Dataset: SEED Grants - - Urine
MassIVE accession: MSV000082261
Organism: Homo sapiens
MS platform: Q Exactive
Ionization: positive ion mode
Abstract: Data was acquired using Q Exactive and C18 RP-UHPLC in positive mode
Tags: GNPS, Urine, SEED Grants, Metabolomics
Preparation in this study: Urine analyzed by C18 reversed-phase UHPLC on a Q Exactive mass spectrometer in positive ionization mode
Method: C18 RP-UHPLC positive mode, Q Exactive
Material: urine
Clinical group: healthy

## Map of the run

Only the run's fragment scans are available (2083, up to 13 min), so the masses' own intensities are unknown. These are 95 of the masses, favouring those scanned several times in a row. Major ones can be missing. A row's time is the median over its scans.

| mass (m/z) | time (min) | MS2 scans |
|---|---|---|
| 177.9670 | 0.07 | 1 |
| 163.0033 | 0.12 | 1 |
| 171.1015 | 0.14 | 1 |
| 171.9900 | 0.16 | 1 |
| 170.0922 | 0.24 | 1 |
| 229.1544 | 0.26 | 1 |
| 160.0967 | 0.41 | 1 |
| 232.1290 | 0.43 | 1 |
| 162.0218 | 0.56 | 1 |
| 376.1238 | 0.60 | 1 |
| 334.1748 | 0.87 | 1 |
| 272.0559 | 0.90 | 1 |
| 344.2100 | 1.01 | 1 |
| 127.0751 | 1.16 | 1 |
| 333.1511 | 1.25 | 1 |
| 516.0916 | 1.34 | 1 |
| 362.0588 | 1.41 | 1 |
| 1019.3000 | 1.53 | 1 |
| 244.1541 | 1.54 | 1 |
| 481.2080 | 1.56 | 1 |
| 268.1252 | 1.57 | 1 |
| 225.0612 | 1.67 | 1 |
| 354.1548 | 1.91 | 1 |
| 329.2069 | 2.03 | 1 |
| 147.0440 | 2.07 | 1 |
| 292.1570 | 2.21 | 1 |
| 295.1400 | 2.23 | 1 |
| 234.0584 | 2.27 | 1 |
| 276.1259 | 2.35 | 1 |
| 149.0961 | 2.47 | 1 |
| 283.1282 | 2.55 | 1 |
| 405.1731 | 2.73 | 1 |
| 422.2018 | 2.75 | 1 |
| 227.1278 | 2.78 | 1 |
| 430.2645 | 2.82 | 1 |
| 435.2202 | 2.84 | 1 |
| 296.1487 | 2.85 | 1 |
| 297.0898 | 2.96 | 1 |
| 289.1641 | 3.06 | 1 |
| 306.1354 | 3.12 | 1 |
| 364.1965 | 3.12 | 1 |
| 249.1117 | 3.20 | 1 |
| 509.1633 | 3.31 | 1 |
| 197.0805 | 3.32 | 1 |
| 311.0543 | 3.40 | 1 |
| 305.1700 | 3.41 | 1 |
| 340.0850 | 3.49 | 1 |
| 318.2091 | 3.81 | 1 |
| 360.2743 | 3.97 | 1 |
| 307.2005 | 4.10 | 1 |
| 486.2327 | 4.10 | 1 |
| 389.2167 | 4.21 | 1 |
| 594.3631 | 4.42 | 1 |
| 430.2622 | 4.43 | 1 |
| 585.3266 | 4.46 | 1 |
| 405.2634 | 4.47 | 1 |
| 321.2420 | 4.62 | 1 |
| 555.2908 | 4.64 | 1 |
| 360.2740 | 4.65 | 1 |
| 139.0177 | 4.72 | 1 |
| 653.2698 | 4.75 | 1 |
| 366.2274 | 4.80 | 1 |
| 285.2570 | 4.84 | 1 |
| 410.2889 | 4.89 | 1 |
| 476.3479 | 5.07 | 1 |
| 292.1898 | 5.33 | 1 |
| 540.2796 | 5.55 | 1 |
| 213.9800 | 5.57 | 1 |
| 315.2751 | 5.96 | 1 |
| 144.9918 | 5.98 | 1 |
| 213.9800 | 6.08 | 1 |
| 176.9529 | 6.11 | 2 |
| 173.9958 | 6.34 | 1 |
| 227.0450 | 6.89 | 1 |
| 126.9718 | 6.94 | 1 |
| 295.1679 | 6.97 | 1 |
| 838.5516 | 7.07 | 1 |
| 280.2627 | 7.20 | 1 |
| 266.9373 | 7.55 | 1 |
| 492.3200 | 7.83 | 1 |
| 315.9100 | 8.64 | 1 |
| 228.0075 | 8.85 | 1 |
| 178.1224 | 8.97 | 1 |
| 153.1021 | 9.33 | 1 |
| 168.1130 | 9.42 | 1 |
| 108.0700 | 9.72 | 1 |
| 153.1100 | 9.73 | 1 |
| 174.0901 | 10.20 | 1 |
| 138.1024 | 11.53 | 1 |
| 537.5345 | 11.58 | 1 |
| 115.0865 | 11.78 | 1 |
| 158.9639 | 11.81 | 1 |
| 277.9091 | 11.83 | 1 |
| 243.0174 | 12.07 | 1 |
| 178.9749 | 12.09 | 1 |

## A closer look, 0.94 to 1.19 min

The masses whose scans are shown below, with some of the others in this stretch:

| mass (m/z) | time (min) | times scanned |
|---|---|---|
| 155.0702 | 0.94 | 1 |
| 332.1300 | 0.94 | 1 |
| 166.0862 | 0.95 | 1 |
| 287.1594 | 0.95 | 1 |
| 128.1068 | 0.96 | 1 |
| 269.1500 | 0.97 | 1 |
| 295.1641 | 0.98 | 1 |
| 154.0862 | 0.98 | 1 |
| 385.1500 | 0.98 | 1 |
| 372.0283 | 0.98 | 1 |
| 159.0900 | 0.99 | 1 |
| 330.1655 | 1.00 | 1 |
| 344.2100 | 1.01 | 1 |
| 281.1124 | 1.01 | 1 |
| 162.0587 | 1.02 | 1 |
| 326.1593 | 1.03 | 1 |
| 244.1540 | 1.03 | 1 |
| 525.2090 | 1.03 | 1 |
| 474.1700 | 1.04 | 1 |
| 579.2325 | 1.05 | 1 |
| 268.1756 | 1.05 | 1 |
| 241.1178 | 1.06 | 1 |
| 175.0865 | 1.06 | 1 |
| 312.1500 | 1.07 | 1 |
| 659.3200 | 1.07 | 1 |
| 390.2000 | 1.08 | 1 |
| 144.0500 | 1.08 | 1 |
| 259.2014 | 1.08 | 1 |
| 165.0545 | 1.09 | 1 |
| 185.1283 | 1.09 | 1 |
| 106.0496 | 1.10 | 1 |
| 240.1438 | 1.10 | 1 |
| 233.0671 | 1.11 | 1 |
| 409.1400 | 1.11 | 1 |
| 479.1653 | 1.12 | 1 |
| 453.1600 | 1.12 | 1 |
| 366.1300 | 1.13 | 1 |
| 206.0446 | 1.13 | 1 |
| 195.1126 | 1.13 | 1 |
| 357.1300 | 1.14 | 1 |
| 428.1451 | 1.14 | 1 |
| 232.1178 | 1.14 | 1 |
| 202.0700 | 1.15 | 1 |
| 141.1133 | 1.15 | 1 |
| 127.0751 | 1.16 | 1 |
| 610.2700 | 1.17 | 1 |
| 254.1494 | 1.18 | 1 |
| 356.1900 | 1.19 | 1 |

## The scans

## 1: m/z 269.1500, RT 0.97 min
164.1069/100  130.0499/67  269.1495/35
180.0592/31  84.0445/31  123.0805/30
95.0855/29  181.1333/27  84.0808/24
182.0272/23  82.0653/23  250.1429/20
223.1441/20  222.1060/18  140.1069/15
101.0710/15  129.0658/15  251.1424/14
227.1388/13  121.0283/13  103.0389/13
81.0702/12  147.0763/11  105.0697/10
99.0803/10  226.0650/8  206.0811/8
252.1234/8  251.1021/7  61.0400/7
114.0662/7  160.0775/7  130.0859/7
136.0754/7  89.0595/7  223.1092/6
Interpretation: Ion C13H21N2O4+, likely [M+H]+ of C13H20N2O4; structure open. Likely class: Carboxylic acids and derivatives.
Annotated peaks:
m/z 81.0702 C6H9+
m/z 82.0653 C5H8N+
m/z 84.0445 C4H6NO+
m/z 84.0808 C5H10N+
m/z 89.0595 C4H9O2+
m/z 95.0855 C7H11+
m/z 99.0803 C6H11O+
m/z 101.0710 C4H9N2O+
m/z 103.0389 C4H7O3+
m/z 105.0697 C8H9+
m/z 121.0283 C7H5O2+
m/z 123.0805 C8H11O+
m/z 129.0658 C5H9N2O2+
m/z 130.0499 C5H8NO3+
m/z 130.0859 C6H12NO2+
m/z 136.0754 C8H10NO+
m/z 140.1069 C8H14NO+
m/z 147.0763 C5H11N2O3+
m/z 164.1069 C10H14NO+
m/z 181.1333 C10H17N2O+ (loss of C3H4O3)
m/z 206.0811 C11H12NO3+
m/z 223.1441 C12H19N2O2+ (loss of CH2O2)
m/z 227.1388 C11H19N2O3+ (loss of C2H2O)
m/z 252.1234 C13H18NO4+ (loss of NH3)
m/z 269.1495 C13H21N2O4+ (precursor)

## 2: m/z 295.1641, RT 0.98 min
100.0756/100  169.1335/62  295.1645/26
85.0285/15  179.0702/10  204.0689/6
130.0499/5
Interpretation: Candidate ion formulas, none certain: C15H23N2O4+ 0.51. Top candidate: [M+H]+ of C15H22N2O4. Assuming C15H23N2O4+: assigned ions: 179.0702 C10H11O3+, 169.1335 C9H17N2O+, 130.0499 C5H8NO3+, 100.0756 C5H10NO+, 85.0285 C4H5O2+.

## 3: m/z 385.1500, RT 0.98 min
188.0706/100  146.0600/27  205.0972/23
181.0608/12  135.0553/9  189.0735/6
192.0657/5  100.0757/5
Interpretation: Candidate ion formulas, none certain: C19H21N4O5+ 0.53. Top candidate: [M+H]+ of C19H20N4O5. Assuming C19H21N4O5+: assigned ions: 205.0972 C11H13N2O2+, 192.0657 C10H10NO3+, 188.0706 C11H10NO2+, 181.0608 C8H9N2O3+, 146.0600 C9H8NO+, 135.0553 C7H7N2O+, 100.0757 C5H10NO+.

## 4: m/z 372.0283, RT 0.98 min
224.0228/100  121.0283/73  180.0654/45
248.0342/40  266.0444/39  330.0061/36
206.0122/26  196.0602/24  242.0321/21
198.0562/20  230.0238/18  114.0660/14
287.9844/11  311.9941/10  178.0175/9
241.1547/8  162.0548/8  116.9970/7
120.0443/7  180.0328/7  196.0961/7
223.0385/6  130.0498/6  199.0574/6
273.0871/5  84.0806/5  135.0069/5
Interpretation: Fragments with one fitting formula: 130.0498 C5H8NO3+, 114.0660 C4H8N3O+, 84.0806 C5H10N+.

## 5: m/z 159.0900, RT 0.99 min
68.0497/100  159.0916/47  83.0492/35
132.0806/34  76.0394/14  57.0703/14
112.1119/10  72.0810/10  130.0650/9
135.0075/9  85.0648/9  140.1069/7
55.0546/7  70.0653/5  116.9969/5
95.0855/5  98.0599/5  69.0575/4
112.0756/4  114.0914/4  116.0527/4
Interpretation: Ion C10H11N2+, likely [M+H]+ of C10H10N2; structure open.
Annotated peaks:
m/z 55.0546 C4H7+
m/z 68.0497 C4H6N+ (loss of C6H5N)
m/z 70.0653 C4H8N+ (loss of C6H3N)
m/z 130.0650 C9H8N+ (loss of CH3N)
m/z 132.0806 C9H10N+ (loss of HCN)
m/z 159.0916 C10H11N2+ (precursor)

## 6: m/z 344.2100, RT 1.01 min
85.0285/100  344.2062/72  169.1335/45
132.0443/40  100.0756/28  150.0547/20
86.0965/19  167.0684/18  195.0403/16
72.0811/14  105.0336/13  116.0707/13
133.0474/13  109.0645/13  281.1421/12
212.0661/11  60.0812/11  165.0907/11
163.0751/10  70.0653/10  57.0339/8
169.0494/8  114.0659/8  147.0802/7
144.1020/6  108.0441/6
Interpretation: Fragments with one fitting formula: 169.1335 C9H17N2O+, 144.1020 C7H14NO2+, 116.0707 C5H10NO2+, 114.0659 C4H8N3O+, 109.0645 C7H9O+, 108.0441 C6H6NO+, 100.0756 C5H10NO+, 86.0965 C5H12N+, 85.0285 C4H5O2+, 72.0811 C4H10N+, 70.0653 C4H8N+, 60.0812 C3H10N+, 57.0339 C3H5O+. Possible markers: 86.0965 (leucine or isoleucine immonium), 85.0285 (the acylcarnitine marker).

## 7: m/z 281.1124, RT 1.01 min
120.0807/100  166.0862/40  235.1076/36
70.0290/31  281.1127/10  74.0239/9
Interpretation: [M+H]+ of C13H16N2O5; best candidate, uncertain: beta-aspartyl-phenylalanine, NC(CC(=O)NC(Cc1ccccc1)C(=O)O)C(=O)O.
Chance of each structure for C13H16N2O5 [M+H]+:
0.62 beta-aspartyl-phenylalanine, NC(CC(=O)NC(Cc1ccccc1)C(=O)O)C(=O)O
0.05 Asp-Phe, NC(CC(=O)O)C(=O)NC(Cc1ccccc1)C(=O)O
0.33 something else
Annotated peaks:
m/z 70.0290 C3H4NO+
m/z 74.0239 C2H4NO2+
m/z 120.0807 C8H10N+
m/z 166.0862 C9H12NO2+
m/z 235.1076 C12H15N2O3+ (loss of CH2O2)
m/z 281.1127 C13H17N2O5+ (precursor)

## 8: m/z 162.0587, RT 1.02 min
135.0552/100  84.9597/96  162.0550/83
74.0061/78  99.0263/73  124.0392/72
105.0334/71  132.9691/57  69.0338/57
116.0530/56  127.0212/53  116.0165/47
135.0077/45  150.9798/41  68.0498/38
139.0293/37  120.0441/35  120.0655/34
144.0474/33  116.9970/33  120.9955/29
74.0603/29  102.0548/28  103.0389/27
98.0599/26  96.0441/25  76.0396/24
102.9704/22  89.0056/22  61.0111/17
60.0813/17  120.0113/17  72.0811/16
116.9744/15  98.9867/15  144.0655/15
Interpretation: Losses from the precursor: H2O to 144.0474, H2O + NH3 to 127.0212, CH2O2 to 116.0530, C2H6O to 116.0165. Fragments with one fitting formula: 102.0548 C4H8NO2+, 98.0599 C5H8NO+, 76.0396 C2H6NO2+, 74.0603 C3H8NO+, 72.0811 C4H10N+, 69.0338 C4H5O+, 68.0498 C4H6N+, 60.0813 C3H10N+.

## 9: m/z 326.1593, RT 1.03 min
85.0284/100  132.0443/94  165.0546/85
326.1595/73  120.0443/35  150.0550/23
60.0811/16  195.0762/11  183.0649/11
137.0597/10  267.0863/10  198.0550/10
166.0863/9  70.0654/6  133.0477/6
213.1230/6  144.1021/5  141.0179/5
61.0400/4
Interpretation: Ion C16H24NO6+, likely [M+H]+ of C16H23NO6; structure open.
Annotated peaks:
m/z 60.0811 C3H10N+
m/z 70.0654 C4H8N+
m/z 85.0284 C4H5O2+
m/z 120.0443 C7H6NO+
m/z 132.0443 C8H6NO+
m/z 137.0597 C8H9O2+
m/z 141.0179 C6H5O4+
m/z 144.1021 C7H14NO2+
m/z 150.0550 C8H8NO2+
m/z 165.0546 C9H9O3+
m/z 166.0863 C9H12NO2+
m/z 183.0649 C9H11O4+
m/z 267.0863 C13H15O6+ (loss of C3H9N)
m/z 326.1595 C16H24NO6+ (precursor)

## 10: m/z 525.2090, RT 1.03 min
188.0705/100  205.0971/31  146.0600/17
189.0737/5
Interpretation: No annotation.

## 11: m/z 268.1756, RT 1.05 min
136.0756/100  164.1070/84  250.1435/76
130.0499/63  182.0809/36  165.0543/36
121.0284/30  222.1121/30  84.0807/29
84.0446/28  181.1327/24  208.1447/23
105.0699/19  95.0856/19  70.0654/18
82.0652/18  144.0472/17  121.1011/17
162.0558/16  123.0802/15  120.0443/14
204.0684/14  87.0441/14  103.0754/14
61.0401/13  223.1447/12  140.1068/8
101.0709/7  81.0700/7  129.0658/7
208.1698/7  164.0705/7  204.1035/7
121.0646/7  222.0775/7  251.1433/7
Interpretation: Fragments with one fitting formula: 129.0658 C5H9N2O2+, 103.0754 C5H11O2+, 101.0709 C4H9N2O+.

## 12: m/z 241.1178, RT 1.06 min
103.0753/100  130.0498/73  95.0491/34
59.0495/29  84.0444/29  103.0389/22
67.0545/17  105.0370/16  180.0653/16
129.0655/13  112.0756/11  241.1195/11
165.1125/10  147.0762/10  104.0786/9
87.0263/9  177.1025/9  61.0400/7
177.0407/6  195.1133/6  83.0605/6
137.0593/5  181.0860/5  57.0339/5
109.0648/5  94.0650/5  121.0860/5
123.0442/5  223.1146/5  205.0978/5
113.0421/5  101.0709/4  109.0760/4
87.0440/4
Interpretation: [M+H]+ of C11H16N2O4; best candidate, uncertain: CC=CC=CC(=O)NC(CCC(N)=O)C(=O)O. Likely class: Carboxylic acids and derivatives.
Chance of each structure for C11H16N2O4 [M+H]+:
0.63 CC=CC=CC(=O)NC(CCC(N)=O)C(=O)O
0.37 something else
Annotated peaks:
m/z 57.0339 C3H5O+
m/z 59.0495 C3H7O+
m/z 67.0545 C5H7+
m/z 83.0605 C4H7N2+
m/z 84.0444 C4H6NO+
m/z 87.0440 C4H7O2+
m/z 94.0650 C6H8N+
m/z 95.0491 C6H7O+
m/z 101.0709 C4H9N2O+
m/z 103.0389 C4H7O3+
m/z 103.0753 C5H11O2+
m/z 109.0648 C7H9O+
m/z 109.0760 C6H9N2+
m/z 112.0756 C6H10NO+
m/z 121.0860 C5H13O3+
m/z 123.0442 C7H7O2+
m/z 129.0655 C5H9N2O2+
m/z 130.0498 C5H8NO3+
m/z 137.0593 C8H9O2+
m/z 147.0762 C5H11N2O3+ (loss of C6H6O)
m/z 177.1025 C10H13N2O+ (loss of CH2O2 + H2O)
m/z 180.0653 C9H10NO3+ (loss of C2H7NO)
m/z 181.0860 C10H13O3+ (loss of CH4N2O)
m/z 195.1133 C10H15N2O2+ (loss of CH2O2)
m/z 205.0978 C11H13N2O2+ (loss of 2 H2O)
m/z 241.1195 C11H17N2O4+ (precursor)

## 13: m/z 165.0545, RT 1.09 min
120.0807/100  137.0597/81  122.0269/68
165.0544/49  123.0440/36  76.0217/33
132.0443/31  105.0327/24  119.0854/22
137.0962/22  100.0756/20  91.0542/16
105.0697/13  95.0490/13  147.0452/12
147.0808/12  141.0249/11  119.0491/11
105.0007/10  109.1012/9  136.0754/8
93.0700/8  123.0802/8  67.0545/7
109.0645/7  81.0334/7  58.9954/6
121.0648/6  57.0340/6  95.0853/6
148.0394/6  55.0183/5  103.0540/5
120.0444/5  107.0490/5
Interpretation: Losses from the precursor: CO to 137.0597, C2H2O to 123.0440, C2H4O2 to 105.0327, C2H2O3 to 91.0542. Fragments with one fitting formula: 123.0440 C7H7O2+, 121.0648 C8H9O+, 109.0645 C7H9O+, 105.0697 C8H9+, 103.0540 C8H7+, 100.0756 C5H10NO+, 95.0490 C6H7O+, 93.0700 C7H9+, 91.0542 C7H7+, 81.0334 C5H5O+, 67.0545 C5H7+, 57.0340 C3H5O+, 55.0183 C3H3O+. Possible markers: 91.0542 (benzyl or tropylium).

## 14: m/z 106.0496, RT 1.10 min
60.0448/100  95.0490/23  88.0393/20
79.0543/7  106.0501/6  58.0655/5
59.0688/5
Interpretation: Likely SERINE, NC(CO)C(=O)O (C3H7NO3, [M+H]+). Likely class: Carboxylic acids and derivatives.
Chance of each structure for C3H7NO3 [M+H]+:
0.81 SERINE, NC(CO)C(=O)O
0.19 something else
Annotated peaks:
m/z 60.0448 C2H6NO+ (loss of CH2O2)
m/z 88.0393 C3H6NO2+ (loss of H2O)
m/z 106.0501 C3H8NO3+ (precursor)

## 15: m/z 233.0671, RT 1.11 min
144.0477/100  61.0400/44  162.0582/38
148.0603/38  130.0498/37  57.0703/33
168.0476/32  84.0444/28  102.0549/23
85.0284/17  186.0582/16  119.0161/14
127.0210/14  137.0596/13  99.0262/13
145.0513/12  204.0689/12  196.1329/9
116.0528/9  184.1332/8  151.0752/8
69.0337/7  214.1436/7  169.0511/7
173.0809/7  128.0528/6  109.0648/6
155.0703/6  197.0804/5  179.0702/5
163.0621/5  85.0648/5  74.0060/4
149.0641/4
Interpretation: Best ion formula, uncertain: C9H14NO4S+. The selected precursor is its M+1 isotope peak.

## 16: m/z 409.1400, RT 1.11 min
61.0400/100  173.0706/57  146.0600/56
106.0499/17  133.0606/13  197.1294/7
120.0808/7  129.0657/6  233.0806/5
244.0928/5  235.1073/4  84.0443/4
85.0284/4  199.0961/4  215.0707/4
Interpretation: Fragments with one fitting formula: 129.0657 C5H9N2O2+, 120.0808 C8H10N+, 106.0499 C3H8NO3+.

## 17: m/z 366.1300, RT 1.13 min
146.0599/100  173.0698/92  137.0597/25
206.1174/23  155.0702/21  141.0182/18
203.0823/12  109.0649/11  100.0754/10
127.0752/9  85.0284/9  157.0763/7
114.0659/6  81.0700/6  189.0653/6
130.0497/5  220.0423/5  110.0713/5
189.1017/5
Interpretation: Fragments with one fitting formula: 157.0763 C10H9N2+, 155.0702 C8H11O3+, 141.0182 C6H5O4+, 130.0497 C5H8NO3+, 127.0752 C7H11O2+, 114.0659 C4H8N3O+, 110.0713 C5H8N3+, 109.0649 C7H9O+, 100.0754 C5H10NO+, 85.0284 C4H5O2+, 81.0700 C6H9+.

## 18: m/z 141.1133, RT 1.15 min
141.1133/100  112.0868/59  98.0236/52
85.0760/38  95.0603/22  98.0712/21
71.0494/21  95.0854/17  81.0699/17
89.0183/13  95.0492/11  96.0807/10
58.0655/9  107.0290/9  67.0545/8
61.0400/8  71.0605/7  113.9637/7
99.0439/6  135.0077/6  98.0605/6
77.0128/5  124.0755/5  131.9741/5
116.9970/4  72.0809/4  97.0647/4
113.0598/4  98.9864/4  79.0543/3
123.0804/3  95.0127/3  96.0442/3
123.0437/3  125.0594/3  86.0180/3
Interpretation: [M+H]+ of C6H12N4; a weak lead is Methenamine, C1N2CN3CN1CN(C2)C3 or something close to it.

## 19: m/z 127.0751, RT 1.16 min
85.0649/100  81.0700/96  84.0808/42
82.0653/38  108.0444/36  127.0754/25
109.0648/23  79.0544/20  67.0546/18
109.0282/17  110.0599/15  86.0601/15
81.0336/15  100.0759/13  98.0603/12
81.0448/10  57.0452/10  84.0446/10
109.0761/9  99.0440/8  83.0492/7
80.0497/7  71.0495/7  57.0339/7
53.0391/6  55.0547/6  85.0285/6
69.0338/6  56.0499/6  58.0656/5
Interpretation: Losses from the precursor: H2O to 109.0648, C2H2O to 85.0649, CH2O2 to 81.0700, C2H4O2 to 67.0546. Fragments with one fitting formula: 109.0648 C7H9O+, 99.0440 C5H7O2+, 98.0603 C5H8NO+, 86.0601 C4H8NO+, 85.0649 C5H9O+, 85.0285 C4H5O2+, 84.0446 C4H6NO+, 83.0492 C5H7O+, 82.0653 C5H8N+, 81.0700 C6H9+, 81.0448 C4H5N2+, 81.0336 C5H5O+, 80.0497 C5H6N+, 79.0544 C6H7+, 71.0495 C4H7O+, 69.0338 C4H5O+, 67.0546 C5H7+, 58.0656 C3H8N+, 57.0452 C2H5N2+, 57.0339 C3H5O+, 56.0499 C3H6N+, 55.0547 C4H7+, 53.0391 C4H5+.

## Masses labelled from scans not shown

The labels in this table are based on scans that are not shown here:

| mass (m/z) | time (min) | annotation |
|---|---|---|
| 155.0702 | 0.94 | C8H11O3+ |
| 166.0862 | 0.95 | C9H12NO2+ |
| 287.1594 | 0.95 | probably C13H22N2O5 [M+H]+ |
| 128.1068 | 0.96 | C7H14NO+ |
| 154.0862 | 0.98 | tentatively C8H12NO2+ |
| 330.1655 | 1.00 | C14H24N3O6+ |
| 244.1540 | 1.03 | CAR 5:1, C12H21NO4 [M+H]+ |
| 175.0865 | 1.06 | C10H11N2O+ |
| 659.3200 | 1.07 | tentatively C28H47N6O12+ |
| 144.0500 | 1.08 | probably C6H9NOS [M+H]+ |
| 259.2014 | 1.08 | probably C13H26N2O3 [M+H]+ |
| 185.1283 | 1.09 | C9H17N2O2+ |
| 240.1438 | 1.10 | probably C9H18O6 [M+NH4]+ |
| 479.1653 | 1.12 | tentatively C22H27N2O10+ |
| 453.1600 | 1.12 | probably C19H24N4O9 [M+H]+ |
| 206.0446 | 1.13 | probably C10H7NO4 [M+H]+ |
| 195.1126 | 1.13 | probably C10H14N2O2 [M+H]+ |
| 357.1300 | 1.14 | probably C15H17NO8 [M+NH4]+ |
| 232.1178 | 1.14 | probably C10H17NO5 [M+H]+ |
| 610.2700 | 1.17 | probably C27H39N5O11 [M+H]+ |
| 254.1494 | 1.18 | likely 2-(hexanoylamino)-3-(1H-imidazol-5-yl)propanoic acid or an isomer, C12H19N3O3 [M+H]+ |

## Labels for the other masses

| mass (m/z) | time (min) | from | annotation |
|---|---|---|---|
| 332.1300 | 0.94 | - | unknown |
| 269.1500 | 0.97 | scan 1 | probably C13H20N2O4 [M+H]+ |
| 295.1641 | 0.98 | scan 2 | unknown |
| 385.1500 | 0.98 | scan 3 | unknown |
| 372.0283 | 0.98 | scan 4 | unknown |
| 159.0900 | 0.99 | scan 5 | probably C10H10N2 [M+H]+ |
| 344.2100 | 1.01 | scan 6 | unknown |
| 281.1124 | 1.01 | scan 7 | tentatively beta-aspartyl-phenylalanine, C13H16N2O5 [M+H]+ |
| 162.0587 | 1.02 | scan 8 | unknown |
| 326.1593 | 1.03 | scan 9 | probably C16H23NO6 [M+H]+ |
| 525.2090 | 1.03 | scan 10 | unknown |
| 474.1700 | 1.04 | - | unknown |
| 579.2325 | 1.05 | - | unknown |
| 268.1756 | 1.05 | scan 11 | unknown |
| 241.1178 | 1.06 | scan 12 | tentatively CC=CC=CC(=O)NC(CCC(N)=O)C(=O)O, C11H16N2O4 [M+H]+ |
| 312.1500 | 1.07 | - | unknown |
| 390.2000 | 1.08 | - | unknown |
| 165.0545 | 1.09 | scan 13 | unknown |
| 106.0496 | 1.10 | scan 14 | likely SERINE, C3H7NO3 [M+H]+ |
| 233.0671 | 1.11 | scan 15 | perhaps an isotope peak of C9H14NO4S+ |
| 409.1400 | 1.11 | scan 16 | unknown |
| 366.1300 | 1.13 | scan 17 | unknown |
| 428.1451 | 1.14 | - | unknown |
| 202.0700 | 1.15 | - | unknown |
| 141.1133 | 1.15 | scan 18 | tentatively Methenamine or an isomer, C6H12N4 [M+H]+, usually a lab contaminant |
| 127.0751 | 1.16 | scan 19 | unknown |
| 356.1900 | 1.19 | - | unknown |